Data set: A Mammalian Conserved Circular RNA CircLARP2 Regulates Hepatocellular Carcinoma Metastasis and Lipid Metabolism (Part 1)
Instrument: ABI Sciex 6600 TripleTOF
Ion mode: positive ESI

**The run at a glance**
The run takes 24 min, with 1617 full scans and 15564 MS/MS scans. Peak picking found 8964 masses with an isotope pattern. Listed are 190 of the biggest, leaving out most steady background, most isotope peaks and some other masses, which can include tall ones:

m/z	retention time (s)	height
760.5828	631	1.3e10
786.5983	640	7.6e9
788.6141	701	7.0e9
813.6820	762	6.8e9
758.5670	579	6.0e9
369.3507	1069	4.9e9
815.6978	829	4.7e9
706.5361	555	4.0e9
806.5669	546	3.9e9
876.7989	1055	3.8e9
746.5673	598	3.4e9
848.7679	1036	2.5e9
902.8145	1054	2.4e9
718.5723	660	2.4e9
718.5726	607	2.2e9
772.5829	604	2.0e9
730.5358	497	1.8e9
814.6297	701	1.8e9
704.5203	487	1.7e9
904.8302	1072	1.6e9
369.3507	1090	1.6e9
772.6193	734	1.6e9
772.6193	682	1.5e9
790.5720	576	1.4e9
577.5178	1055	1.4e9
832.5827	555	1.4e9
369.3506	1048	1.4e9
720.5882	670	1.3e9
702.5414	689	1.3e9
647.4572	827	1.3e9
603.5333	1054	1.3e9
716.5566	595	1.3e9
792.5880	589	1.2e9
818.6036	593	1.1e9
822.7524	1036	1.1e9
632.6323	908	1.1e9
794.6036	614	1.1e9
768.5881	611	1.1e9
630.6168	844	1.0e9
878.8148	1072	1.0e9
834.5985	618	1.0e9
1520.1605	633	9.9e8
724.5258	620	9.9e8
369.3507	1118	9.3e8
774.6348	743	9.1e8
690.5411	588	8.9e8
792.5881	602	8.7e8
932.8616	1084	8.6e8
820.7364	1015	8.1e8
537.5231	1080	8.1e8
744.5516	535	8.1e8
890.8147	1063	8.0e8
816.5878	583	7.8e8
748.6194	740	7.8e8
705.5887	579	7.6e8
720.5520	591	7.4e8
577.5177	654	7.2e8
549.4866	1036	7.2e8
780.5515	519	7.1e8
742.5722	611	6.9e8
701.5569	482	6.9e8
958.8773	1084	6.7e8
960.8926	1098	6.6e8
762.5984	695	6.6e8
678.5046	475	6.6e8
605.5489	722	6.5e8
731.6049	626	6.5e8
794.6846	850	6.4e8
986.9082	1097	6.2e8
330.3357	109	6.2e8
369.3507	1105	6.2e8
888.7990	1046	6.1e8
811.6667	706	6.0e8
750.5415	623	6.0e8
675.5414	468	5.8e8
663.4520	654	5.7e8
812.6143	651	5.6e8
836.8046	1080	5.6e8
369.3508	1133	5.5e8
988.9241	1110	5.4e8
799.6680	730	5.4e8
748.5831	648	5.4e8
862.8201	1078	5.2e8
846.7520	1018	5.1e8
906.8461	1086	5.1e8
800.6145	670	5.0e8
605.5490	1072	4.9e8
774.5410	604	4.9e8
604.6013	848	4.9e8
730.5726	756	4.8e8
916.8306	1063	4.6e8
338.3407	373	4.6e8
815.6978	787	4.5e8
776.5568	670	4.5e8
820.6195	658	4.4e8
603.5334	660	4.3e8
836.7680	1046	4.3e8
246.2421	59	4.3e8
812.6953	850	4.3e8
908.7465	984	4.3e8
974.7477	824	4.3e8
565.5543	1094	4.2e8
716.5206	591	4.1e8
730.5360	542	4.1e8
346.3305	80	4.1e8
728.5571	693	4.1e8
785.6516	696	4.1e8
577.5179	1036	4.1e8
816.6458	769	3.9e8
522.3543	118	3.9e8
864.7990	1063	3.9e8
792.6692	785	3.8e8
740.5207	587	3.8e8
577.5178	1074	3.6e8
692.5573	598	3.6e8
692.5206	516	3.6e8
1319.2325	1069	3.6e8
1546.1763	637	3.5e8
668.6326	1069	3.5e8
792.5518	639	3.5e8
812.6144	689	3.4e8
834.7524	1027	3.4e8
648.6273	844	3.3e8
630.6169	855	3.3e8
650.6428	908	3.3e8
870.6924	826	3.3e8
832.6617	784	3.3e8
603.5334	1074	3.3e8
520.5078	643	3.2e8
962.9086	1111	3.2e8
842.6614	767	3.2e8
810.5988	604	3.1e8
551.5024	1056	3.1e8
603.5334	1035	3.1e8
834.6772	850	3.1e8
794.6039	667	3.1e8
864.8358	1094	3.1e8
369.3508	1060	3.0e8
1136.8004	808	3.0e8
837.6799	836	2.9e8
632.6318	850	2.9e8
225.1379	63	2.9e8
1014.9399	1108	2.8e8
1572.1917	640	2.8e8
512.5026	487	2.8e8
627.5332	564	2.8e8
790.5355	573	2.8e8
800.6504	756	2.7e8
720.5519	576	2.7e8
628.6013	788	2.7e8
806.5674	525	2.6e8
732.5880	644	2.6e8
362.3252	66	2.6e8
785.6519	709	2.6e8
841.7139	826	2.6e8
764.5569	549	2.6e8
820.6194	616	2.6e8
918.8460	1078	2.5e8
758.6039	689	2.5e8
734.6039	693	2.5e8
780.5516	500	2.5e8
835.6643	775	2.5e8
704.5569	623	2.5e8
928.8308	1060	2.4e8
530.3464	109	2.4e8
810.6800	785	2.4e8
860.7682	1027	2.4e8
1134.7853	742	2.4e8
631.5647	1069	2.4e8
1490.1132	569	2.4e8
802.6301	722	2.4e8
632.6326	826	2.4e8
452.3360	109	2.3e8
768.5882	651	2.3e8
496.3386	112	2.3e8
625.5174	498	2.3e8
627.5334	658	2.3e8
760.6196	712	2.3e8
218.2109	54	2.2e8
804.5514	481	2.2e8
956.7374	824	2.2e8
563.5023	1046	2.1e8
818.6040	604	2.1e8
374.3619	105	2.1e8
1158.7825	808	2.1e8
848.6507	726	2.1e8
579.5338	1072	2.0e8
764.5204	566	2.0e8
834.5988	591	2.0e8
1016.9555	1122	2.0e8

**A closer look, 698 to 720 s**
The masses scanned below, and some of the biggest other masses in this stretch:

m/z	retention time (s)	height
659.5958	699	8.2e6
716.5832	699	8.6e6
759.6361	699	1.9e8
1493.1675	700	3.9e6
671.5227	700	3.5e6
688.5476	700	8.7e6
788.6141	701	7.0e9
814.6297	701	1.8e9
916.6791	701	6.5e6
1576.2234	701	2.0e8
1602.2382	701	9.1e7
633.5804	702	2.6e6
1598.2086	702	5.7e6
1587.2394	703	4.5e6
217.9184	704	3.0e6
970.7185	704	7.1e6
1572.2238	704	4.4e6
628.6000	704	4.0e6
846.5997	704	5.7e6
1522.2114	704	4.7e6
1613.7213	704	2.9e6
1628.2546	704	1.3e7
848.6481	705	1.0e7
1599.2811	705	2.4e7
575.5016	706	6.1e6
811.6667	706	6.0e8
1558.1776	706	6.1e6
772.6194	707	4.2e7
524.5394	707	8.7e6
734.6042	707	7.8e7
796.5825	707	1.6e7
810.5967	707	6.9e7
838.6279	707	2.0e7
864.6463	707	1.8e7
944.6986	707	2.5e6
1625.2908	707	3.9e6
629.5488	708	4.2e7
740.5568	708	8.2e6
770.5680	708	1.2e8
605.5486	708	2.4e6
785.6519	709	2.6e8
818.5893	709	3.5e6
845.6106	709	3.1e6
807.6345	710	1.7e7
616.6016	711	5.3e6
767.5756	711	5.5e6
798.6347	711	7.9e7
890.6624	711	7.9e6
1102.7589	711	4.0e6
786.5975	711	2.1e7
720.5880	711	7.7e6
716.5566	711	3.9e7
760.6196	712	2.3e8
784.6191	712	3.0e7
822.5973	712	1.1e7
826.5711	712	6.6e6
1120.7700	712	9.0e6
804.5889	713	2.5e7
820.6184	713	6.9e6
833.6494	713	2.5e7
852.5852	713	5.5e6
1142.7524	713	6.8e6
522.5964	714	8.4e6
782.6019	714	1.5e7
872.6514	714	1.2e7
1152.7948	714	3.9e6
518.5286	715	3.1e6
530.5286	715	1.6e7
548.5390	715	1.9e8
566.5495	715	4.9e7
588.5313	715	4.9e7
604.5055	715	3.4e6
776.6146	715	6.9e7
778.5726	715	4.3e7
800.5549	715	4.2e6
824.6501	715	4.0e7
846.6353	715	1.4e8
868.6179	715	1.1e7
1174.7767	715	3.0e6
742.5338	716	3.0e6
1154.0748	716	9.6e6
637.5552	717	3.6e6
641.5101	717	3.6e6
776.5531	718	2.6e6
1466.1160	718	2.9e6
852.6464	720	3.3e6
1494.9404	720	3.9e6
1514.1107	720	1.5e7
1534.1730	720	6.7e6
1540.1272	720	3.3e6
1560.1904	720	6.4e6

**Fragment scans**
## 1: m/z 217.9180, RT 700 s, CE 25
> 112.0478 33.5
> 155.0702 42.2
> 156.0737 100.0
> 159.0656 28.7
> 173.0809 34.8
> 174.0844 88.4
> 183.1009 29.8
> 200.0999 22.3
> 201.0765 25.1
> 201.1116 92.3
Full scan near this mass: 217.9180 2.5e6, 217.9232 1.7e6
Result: No confident match or formula.

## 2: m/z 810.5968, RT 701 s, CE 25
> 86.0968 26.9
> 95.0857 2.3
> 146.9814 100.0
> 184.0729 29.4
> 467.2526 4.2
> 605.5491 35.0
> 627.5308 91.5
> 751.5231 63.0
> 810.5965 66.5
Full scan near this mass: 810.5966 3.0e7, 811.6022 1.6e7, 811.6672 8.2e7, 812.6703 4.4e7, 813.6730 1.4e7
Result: Fragments with one fitting formula: 86.0968 C5H12N+. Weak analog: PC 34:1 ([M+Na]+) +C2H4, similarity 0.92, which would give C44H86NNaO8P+.

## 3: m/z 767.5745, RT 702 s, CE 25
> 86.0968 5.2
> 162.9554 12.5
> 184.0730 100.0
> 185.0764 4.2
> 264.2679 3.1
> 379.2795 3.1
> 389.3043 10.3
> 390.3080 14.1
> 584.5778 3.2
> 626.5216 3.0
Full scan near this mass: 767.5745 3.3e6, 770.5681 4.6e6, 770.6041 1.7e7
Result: Ion formula probably C44H81NO7P+. The selected precursor is its M+1 isotope peak.

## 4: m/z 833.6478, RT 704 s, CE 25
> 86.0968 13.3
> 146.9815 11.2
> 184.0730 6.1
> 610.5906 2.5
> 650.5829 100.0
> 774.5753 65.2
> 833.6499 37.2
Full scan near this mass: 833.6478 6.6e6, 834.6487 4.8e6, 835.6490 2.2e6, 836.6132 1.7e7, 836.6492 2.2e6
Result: Composition C47H91N2NaO6P+; not identified further.

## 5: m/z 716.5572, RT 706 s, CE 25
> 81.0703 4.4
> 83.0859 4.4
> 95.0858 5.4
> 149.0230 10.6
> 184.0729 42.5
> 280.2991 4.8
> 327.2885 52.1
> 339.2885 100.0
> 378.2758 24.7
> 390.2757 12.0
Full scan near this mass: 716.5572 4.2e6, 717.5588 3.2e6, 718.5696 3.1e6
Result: Composition C40H79NO7P+; not identified further.

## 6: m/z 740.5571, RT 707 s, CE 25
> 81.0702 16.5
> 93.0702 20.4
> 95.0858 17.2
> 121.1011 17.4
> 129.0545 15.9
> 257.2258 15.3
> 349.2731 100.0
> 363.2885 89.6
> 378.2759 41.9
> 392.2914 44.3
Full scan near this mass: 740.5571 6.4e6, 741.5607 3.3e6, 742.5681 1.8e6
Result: Composition C42H79NO7P+; not identified further. Likely class: Glycerophospholipids.
Assigned peaks: 81.0702 C6H9+ | 93.0702 C7H9+ | 95.0858 C7H11+ | 121.1011 C9H13+ | 129.0545 C6H9O3+ | 257.2258 C19H29+ | 349.2731 C22H37O3+ | 363.2885 C23H39O3+ | 378.2759 C19H41NO4P+ | 392.2914 C24H40O4+•

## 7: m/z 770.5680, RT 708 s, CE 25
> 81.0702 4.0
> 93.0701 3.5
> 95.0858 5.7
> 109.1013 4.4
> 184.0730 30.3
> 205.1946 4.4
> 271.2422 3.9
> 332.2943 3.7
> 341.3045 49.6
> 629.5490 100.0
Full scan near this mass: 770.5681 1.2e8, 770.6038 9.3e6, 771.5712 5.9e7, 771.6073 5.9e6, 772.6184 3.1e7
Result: Composition C43H81NO8P+; not identified further. Likely class: Glycerophospholipids.
Assigned peaks: 81.0702 C6H9+ | 95.0858 C7H11+ | 109.1013 C8H13+ | 184.0730 C5H15NO4P+ | 205.1946 C15H25+ | 341.3045 C21H41O3+ | 629.5490 C41H73O4+ (C2H8NO4P lost)

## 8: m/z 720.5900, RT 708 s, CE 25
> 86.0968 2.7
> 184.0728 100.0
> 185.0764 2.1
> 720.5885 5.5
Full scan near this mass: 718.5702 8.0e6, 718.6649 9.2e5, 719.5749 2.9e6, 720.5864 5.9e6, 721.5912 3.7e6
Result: [M+H]+ of PC O-32:0, C40H82NO7P (rule-based lipid annotation).
Assigned peaks: 184.0728 C5H15NO4P+ | 720.5885 C40H83NO7P+ precursor

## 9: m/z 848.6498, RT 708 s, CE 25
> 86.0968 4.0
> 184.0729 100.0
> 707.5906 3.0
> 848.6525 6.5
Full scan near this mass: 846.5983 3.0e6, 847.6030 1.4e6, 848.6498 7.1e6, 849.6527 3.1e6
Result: Level 3: PC O-42:6 | C50H90NO7P | [M+H]+. Sum composition; the individual chains are not resolved.
Assigned peaks: 184.0729 C5H15NO4P+ | 848.6525 C50H91NO7P+ precursor

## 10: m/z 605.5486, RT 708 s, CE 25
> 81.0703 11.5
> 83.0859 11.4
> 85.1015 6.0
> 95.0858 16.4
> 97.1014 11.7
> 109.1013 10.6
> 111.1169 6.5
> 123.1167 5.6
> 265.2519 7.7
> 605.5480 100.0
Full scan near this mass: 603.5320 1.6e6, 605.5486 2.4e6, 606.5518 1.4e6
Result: Composition C39H73O4+; not identified further. Likely class: Glycerolipids.
Assigned peaks: 81.0703 C6H9+ | 83.0859 C6H11+ | 85.1015 C6H13+ | 95.0858 C7H11+ | 97.1014 C7H13+ | 109.1013 C8H13+ | 111.1169 C8H15+ | 123.1167 C9H15+ | 265.2519 C18H33O+ | 605.5480 C39H73O4+ precursor

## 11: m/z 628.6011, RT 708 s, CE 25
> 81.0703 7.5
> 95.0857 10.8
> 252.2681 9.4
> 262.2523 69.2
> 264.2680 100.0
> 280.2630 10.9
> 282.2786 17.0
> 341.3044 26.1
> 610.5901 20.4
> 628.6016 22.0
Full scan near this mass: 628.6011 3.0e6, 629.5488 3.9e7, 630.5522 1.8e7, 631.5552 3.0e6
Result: Level 3: Cer 42:3;O2 | C42H79NO3 | [M+H-H2O]+.
Assigned peaks: 81.0703 C6H9+ | 95.0857 C7H11+ | 252.2681 C17H34N+ | 262.2523 C18H32N+ | 264.2680 C18H34N+ | 280.2630 C18H34NO+ | 282.2786 C18H36NO+ | 628.6016 C42H78NO2+ precursor

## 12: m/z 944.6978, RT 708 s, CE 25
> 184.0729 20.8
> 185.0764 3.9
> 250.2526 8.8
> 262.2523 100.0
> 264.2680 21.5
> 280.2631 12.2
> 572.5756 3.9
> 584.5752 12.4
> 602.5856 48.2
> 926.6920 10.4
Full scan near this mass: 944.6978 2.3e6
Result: A weak lead: Hex2Cer 40:2;O2, C52H97NO13, [M+H]+.
Assigned peaks: 250.2526 C17H32N+ | 262.2523 C18H32N+ | 264.2680 C18H34N+ | 280.2631 C18H34NO+ | 584.5752 C40H74NO+ | 602.5856 C40H76NO2+ | 926.6920 C52H96NO12+ (H2O lost)

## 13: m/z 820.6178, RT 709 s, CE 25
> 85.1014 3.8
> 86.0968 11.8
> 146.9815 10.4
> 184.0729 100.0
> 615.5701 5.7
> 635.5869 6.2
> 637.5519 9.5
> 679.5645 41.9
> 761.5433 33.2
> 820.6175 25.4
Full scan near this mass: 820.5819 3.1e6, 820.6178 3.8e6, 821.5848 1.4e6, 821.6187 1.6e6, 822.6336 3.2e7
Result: Likely formula C48H86NO7P ([M+H]+, ion C48H87NO7P+). Likely class: Glycerophospholipids.
Assigned peaks: 86.0968 C5H12N+ | 184.0729 C5H15NO4P+ | 615.5701 C41H75O3+ | 637.5519 C36H78O6P+ (C12H9NO lost) | 820.6175 C48H87NO7P+ precursor

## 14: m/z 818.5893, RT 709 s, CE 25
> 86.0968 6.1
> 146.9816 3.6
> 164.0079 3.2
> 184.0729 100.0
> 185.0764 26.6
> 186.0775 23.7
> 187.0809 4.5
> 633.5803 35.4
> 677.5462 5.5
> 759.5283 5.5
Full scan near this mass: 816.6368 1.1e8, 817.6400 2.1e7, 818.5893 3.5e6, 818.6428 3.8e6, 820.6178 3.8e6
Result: Ion formula probably C44H85NO10P+. The spectrum may be mixed.
Assigned peaks: 86.0968 C5H12N+ | 184.0729 C5H15NO4P+ | 633.5803 C41H77O4+ (C3H8NO6P lost)

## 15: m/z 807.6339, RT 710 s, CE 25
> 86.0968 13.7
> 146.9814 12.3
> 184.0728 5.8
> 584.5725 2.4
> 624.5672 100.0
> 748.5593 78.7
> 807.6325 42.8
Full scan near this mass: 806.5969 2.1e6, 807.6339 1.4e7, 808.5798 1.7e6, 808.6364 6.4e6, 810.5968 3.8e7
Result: Composition C45H89N2NaO6P+; not identified further.

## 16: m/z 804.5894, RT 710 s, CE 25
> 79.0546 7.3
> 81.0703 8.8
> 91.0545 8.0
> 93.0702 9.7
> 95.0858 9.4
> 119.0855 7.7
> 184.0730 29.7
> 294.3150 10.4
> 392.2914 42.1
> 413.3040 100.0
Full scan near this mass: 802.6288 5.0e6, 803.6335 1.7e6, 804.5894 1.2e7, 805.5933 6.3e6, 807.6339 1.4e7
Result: Composition C47H83NO7P+; not identified further. Likely class: Glycerophospholipids.
Assigned peaks: 79.0546 C6H7+ | 81.0703 C6H9+ | 91.0545 C7H7+ | 93.0702 C7H9+ | 95.0858 C7H11+ | 119.0855 C9H11+ | 184.0730 C5H15NO4P+ | 294.3150 C20H40N+ | 392.2914 C24H40O4+• | 413.3040 C20H46O6P+

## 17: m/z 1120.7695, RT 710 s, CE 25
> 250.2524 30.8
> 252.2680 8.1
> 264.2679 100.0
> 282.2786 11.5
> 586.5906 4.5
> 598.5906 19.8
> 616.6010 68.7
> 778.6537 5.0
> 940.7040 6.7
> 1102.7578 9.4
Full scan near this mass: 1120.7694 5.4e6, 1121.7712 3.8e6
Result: Likely formula C59H109NO18 ([M+H]+, ion C59H110NO18+). Likely class: Sphingolipids.
Assigned peaks: 250.2524 C17H32N+ | 252.2680 C17H34N+ | 264.2679 C18H34N+ | 282.2786 C18H36NO+
Candidates for C59H109NO18 [M+H]+, with the chance of each: 0.07 CCCCCCCCC=CCCCCCCCCCCCCC(=O)NC(COC1OC(CO)C(OC2OC(CO)C(OC3OC(CO)C(O)C(O)C3O)C(O)C2O)C(O)C1O)C(O)C=CCCCCCCCCCCCCC (in silico) | 0.05 CCCCCCCCC=CCCCCCCCCCCCCCC(=O)NC(COC1OC(CO)C(OC2OC(CO)C(OC3OC(CO)C(O)C(O)C3O)C(O)C2O)C(O)C1O)C(O)C=CCCCCCCCCCCCC (in silico) | 0.88 none of these

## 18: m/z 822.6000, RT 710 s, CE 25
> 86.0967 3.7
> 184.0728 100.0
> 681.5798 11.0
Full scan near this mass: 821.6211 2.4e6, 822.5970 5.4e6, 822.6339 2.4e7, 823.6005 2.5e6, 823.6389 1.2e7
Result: Ion formula probably C47H85NO8P+. The spectrum may be mixed.
Assigned peaks: 184.0728 C5H15NO4P+

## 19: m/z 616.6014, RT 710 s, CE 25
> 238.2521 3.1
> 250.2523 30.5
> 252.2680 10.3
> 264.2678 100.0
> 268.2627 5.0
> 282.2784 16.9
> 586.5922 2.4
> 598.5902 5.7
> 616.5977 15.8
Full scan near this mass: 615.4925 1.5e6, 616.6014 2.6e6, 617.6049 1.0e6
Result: Composition C41H78NO2+; not identified further. Likely class: Sphingolipids.
Assigned peaks: 250.2523 C17H32N+ | 252.2680 C17H34N+ | 264.2678 C18H34N+ | 282.2784 C18H36NO+ | 616.5977 C41H78NO2+ precursor

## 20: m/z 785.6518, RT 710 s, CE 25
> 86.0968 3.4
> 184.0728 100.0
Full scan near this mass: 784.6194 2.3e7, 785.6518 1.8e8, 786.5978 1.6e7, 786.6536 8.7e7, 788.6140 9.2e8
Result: Likely formula C45H89N2O6P ([M+H]+, ion C45H90N2O6P+).
Assigned peaks: 184.0728 C5H15NO4P+

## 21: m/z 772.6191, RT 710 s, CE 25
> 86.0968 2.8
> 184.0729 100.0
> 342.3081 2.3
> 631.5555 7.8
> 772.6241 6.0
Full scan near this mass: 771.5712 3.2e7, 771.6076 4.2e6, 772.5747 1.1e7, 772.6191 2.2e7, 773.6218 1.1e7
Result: Level 3: PC O-36:2 | C44H86NO7P | [M+H]+.
Assigned peaks: 184.0729 C5H15NO4P+ | 772.6241 C44H87NO7P+ precursor

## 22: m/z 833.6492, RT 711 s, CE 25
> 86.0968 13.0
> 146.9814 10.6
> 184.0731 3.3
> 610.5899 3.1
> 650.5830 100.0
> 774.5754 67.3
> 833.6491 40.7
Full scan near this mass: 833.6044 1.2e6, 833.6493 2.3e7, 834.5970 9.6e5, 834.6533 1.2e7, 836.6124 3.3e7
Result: Composition C47H91N2NaO6P+; not identified further.

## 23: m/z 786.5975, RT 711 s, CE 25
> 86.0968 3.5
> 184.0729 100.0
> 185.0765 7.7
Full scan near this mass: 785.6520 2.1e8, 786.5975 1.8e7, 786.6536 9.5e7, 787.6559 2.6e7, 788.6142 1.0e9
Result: Composition C44H85NO8P+; not identified further. Likely class: Glycerophospholipids.
Assigned peaks: 184.0729 C5H15NO4P+

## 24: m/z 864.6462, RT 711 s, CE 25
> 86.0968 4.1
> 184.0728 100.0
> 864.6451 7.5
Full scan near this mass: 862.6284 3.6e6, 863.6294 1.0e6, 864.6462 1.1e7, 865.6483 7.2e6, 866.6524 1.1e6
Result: [M+H]+ of PC 42:5, C50H90NO8P (rule-based lipid annotation).
Assigned peaks: 86.0968 C5H12N+ | 184.0728 C5H15NO4P+ | 864.6451 C50H91NO8P+ precursor

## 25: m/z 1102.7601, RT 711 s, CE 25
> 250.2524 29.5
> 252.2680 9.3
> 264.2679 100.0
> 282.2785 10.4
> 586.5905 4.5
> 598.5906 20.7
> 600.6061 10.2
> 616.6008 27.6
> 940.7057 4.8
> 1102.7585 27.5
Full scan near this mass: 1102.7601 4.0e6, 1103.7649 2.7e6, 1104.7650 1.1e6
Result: Comes out with scan 17, and the two masses fit one molecule, C59H109NO18, as [M+H]+ there and [M+H-H2O]+ here. So this ion is probably C59H108NO17+.
Assigned peaks: 250.2524 C17H32N+ | 252.2680 C17H34N+ | 264.2679 C18H34N+ | 282.2785 C18H36NO+ | 1102.7585 C59H108NO17+ precursor

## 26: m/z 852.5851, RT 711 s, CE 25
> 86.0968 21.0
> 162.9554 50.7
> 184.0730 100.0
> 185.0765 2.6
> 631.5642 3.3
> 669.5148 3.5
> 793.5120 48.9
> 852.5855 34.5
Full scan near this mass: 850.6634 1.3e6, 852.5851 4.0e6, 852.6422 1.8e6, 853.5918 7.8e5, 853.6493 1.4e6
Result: Probably PC 38:2, C46H88NO8P, as [M+K]+. Another ion of the same compound would help confirm this.
Assigned peaks: 86.0968 C5H12N+ | 162.9554 C2H5KO4P+ | 852.5855 C46H88KNO8P+ precursor

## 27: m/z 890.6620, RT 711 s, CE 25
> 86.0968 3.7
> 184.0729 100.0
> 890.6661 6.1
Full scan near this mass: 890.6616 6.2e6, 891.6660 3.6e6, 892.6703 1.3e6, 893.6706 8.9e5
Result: [M+H]+ of PC 44:6, C52H92NO8P.
Assigned peaks: 184.0729 C5H15NO4P+ | 890.6661 C52H93NO8P+ precursor

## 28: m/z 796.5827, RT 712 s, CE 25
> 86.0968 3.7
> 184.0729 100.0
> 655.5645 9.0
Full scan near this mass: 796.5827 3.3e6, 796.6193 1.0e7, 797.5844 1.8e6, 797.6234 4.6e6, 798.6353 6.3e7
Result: Composition C45H83NO8P+; not identified further. Likely class: Glycerophospholipids.
Assigned peaks: 184.0729 C5H15NO4P+ | 655.5645 C43H75O4+ (C2H8NO4P lost)

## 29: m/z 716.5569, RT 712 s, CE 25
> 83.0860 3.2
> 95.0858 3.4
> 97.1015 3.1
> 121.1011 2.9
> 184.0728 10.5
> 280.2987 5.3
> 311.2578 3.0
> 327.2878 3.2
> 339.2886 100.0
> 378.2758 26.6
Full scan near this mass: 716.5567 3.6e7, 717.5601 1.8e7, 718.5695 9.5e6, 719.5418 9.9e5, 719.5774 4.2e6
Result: Composition C40H79NO7P+; not identified further. Likely class: Glycerophospholipids.
Assigned peaks: 184.0728 C5H15NO4P+ | 339.2886 C21H39O3+ | 378.2758 C23H38O4+•

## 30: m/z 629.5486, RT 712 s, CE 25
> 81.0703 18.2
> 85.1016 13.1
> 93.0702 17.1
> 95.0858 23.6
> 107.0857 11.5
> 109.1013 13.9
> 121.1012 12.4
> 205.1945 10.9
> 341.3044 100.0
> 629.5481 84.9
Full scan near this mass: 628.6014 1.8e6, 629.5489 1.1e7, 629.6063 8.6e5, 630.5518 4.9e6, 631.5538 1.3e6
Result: Ion formula probably C41H73O4+.
Assigned peaks: 81.0703 C6H9+ | 85.1016 C6H13+ | 93.0702 C7H9+ | 95.0858 C7H11+ | 107.0857 C8H11+ | 109.1013 C8H13+ | 121.1012 C9H13+ | 205.1945 C15H25+ | 341.3044 C21H41O3+ | 629.5481 C41H73O4+ precursor

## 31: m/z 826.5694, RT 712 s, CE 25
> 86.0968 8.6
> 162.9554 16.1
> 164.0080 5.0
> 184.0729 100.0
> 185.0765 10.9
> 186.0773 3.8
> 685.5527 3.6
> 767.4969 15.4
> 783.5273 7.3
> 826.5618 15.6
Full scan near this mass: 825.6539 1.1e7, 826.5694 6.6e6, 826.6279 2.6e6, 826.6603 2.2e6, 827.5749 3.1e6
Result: Composition C47H82NNaO7P+; not identified further. Likely class: Glycerophospholipids. Another ion of the same compound would help confirm this.
Assigned peaks: 86.0968 C5H12N+ | 164.0080 C2H8NNaO4P+ | 767.4969 C44H73NaO7P+ (C3H9N lost)

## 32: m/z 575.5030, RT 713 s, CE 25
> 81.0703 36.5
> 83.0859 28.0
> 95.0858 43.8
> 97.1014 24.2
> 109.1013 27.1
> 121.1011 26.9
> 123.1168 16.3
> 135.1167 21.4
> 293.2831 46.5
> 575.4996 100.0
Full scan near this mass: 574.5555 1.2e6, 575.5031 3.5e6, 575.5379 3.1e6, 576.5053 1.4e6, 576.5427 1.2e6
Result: Fragments with one fitting formula: 135.1167 C10H15+, 123.1168 C9H15+, 121.1011 C9H13+, 109.1013 C8H13+, 97.1014 C7H13+, 95.0858 C7H11+, 83.0859 C6H11+, 81.0703 C6H9+.

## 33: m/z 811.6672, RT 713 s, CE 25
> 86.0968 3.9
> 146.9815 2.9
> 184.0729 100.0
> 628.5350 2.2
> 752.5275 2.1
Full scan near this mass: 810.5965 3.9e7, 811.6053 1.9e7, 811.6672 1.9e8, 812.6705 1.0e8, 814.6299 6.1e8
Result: [M+H]+ of SM 42:3;O2, C47H91N2O6P.
Assigned peaks: 184.0729 C5H15NO4P+

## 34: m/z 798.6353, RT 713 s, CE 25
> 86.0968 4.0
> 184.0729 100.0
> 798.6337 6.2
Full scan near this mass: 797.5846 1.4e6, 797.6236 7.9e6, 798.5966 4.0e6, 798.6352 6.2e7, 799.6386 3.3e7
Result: Lipid: PC O-38:3 (C46H88NO7P, [M+H]+).
Assigned peaks: 86.0968 C5H12N+ | 184.0729 C5H15NO4P+ | 798.6337 C46H89NO7P+ precursor

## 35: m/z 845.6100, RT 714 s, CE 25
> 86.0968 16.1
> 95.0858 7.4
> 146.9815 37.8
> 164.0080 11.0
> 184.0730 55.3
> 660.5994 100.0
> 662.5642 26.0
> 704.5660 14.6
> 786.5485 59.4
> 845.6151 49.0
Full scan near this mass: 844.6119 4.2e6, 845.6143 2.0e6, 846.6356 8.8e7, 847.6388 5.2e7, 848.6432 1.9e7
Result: Probably PS 40:2, C46H86NO10P, as [M+H]+. The selected precursor is its M+1 isotope peak.

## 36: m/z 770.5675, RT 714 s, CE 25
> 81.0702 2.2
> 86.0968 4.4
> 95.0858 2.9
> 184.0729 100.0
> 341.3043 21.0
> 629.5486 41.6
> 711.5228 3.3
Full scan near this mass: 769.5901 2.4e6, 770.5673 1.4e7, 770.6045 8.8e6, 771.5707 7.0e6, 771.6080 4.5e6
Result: Composition C43H81NO8P+; not identified further.
Assigned peaks: 86.0968 C5H12N+ | 184.0729 C5H15NO4P+ | 341.3043 C21H41O3+

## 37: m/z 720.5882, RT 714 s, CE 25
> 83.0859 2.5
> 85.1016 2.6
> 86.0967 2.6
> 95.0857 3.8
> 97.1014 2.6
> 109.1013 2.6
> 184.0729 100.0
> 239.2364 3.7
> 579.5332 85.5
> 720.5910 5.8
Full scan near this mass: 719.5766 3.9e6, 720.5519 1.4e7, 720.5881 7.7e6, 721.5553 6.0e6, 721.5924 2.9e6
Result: Likely formula C40H82NO7P ([M+H]+, ion C40H83NO7P+). The spectrum may be mixed.
Assigned peaks: 184.0729 C5H15NO4P+ | 720.5910 C40H83NO7P+ precursor

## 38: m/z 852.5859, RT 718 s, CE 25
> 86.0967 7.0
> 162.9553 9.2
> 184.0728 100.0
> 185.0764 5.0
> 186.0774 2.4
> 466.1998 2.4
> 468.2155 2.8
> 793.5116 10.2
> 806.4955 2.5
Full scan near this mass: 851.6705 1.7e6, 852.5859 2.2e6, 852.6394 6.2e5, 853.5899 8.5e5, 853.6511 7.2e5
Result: Probably PC 38:2, C46H88NO8P, as [M+K]+. Another ion of the same compound would help confirm this.
Assigned peaks: 86.0967 C5H12N+ | 162.9553 C2H5KO4P+

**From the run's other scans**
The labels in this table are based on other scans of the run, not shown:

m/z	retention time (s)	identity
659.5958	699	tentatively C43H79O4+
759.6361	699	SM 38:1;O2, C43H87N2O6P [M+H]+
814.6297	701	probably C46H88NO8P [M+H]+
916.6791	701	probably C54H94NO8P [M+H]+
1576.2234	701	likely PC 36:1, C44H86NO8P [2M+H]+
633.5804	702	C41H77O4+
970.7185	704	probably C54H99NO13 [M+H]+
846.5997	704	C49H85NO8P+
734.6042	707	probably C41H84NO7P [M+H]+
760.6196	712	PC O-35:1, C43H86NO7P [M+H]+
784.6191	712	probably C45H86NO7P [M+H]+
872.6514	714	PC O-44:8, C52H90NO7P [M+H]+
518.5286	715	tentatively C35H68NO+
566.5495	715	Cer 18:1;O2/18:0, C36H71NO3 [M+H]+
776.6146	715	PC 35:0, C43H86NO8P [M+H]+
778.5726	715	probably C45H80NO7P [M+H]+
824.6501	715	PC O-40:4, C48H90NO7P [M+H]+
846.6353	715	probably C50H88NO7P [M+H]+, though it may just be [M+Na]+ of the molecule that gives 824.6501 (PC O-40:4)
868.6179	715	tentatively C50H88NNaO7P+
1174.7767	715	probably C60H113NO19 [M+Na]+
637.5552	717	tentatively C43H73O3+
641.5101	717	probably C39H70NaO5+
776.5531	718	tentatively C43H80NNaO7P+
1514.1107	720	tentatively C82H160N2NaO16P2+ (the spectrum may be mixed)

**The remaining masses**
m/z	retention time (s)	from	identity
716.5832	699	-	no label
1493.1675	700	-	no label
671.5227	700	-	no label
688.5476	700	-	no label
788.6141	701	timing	probably [M+H]+ of the molecule that gives 1576.2234 (likely PC 36:1)
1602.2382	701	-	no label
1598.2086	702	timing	probably [2M+Na]+ of the molecule that gives 1576.2234 (likely PC 36:1)
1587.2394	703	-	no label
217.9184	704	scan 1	no label
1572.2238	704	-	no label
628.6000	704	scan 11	Cer 42:3;O2, C42H79NO3 [M+H-H2O]+
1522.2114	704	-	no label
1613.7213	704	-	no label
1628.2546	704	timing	probably [2M+H]+ of the molecule that gives 814.6297 (C46H88NO8P)
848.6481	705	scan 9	PC O-42:6, C50H90NO7P [M+H]+
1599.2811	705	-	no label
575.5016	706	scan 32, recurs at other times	no label (perhaps background, or a peak's tail)
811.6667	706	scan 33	SM 42:3;O2, C47H91N2O6P [M+H]+
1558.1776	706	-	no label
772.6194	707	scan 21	PC O-36:2, C44H86NO7P [M+H]+
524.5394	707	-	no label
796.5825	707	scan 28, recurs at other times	C45H83NO8P+ (perhaps background, or a peak's tail)
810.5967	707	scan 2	no label
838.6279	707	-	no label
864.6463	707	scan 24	PC 42:5, C50H90NO8P [M+H]+
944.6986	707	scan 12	tentatively Hex2Cer 40:2;O2, C52H97NO13 [M+H]+
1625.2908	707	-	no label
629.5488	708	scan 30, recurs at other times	tentatively C41H73O4+ (perhaps background, or a peak's tail)
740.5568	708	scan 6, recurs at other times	C42H79NO7P+ (perhaps background, or a peak's tail)
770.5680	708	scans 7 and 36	C43H81NO8P+
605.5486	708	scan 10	C39H73O4+
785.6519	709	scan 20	probably C45H89N2O6P [M+H]+
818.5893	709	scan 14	tentatively C44H85NO10P+ (the spectrum may be mixed)
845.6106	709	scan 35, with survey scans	probably an isotope peak of 844.6089
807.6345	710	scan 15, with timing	probably [M+Na]+ of the molecule that gives 785.6519 (C45H89N2O6P)
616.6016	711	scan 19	C41H78NO2+
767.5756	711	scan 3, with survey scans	probably an isotope peak of 766.5720
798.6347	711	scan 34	PC O-38:3, C46H88NO7P [M+H]+
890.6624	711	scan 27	PC 44:6, C52H92NO8P [M+H]+
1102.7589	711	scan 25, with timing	probably [M+H-H2O]+ of the molecule that gives 1120.7700 (C59H109NO18)
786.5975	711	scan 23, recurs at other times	C44H85NO8P+ (perhaps background, or a peak's tail)
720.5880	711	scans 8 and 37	PC O-32:0, C40H82NO7P [M+H]+
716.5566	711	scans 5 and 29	probably C40H79NO7P+
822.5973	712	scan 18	tentatively C47H85NO8P+ (the spectrum may be mixed)
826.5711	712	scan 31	probably C47H82NNaO7P+
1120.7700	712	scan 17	probably C59H109NO18 [M+H]+
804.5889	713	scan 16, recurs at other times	C47H83NO7P+ (perhaps background, or a peak's tail)
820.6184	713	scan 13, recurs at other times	probably C48H86NO7P [M+H]+ (perhaps background, or a peak's tail)
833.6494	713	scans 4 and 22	probably C47H91N2NaO6P+
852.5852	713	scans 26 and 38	likely PC 38:2, C46H88NO8P [M+K]+
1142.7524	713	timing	probably [M+Na]+ of the molecule that gives 1120.7700 (C59H109NO18)
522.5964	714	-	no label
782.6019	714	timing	probably [M+Na]+ of the molecule that gives 760.6196 (PC O-35:1)
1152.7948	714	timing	probably [M+H]+ of the molecule that gives 1174.7767 (C60H113NO19)
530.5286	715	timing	probably [M+H-2H2O]+ of the molecule that gives 566.5495 (Cer 18:1;O2/18:0)
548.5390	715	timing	probably [M+H-H2O]+ of the molecule that gives 566.5495 (Cer 18:1;O2/18:0)
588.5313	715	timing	probably [M+Na]+ of the molecule that gives 566.5495 (Cer 18:1;O2/18:0)
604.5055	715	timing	probably [M+K]+ of the molecule that gives 566.5495 (Cer 18:1;O2/18:0)
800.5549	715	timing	probably [M+Na]+ of the molecule that gives 778.5726 (C45H80NO7P)
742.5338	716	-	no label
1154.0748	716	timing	probably [2M+Na]+ of the molecule that gives 566.5495 (Cer 18:1;O2/18:0)
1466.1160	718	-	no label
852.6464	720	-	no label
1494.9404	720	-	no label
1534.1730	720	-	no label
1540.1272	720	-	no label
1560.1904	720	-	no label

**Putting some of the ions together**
- At 701 s, 3 masses probably come from one molecule, likely PC 36:1 (C44H86NO8P): 1576.2234 [2M+H]+, 788.6141 [M+H]+ and 1598.2086 [2M+Na]+.
- At 701 s, 2 masses probably come from one molecule, C46H88NO8P: 814.6297 [M+H]+ and 1628.2546 [2M+H]+.
- At 709 s, 2 masses probably come from one molecule, C45H89N2O6P: 785.6519 [M+H]+ and 807.6345 [M+Na]+.
- At 712 s, 2 masses probably come from one molecule, PC O-35:1 (C43H86NO7P): 760.6196 [M+H]+ and 782.6019 [M+Na]+.
- At 712 s, 3 masses probably come from one molecule, C59H109NO18: 1120.7700 [M+H]+, 1142.7524 [M+Na]+ and 1102.7589 [M+H-H2O]+.
- At 715 s, 6 masses probably come from one molecule, Cer 18:1;O2/18:0 (C36H71NO3): 566.5495 [M+H]+, 588.5313 [M+Na]+, 604.5055 [M+K]+, 548.5390 [M+H-H2O]+, 530.5286 [M+H-2H2O]+ and 1154.0748 [2M+Na]+.
- At 715 s, 2 masses probably come from one molecule, C45H80NO7P: 778.5726 [M+H]+ and 800.5549 [M+Na]+.
- At 715 s, 2 masses probably come from one molecule, C60H113NO19: 1174.7767 [M+Na]+ and 1152.7948 [M+H]+.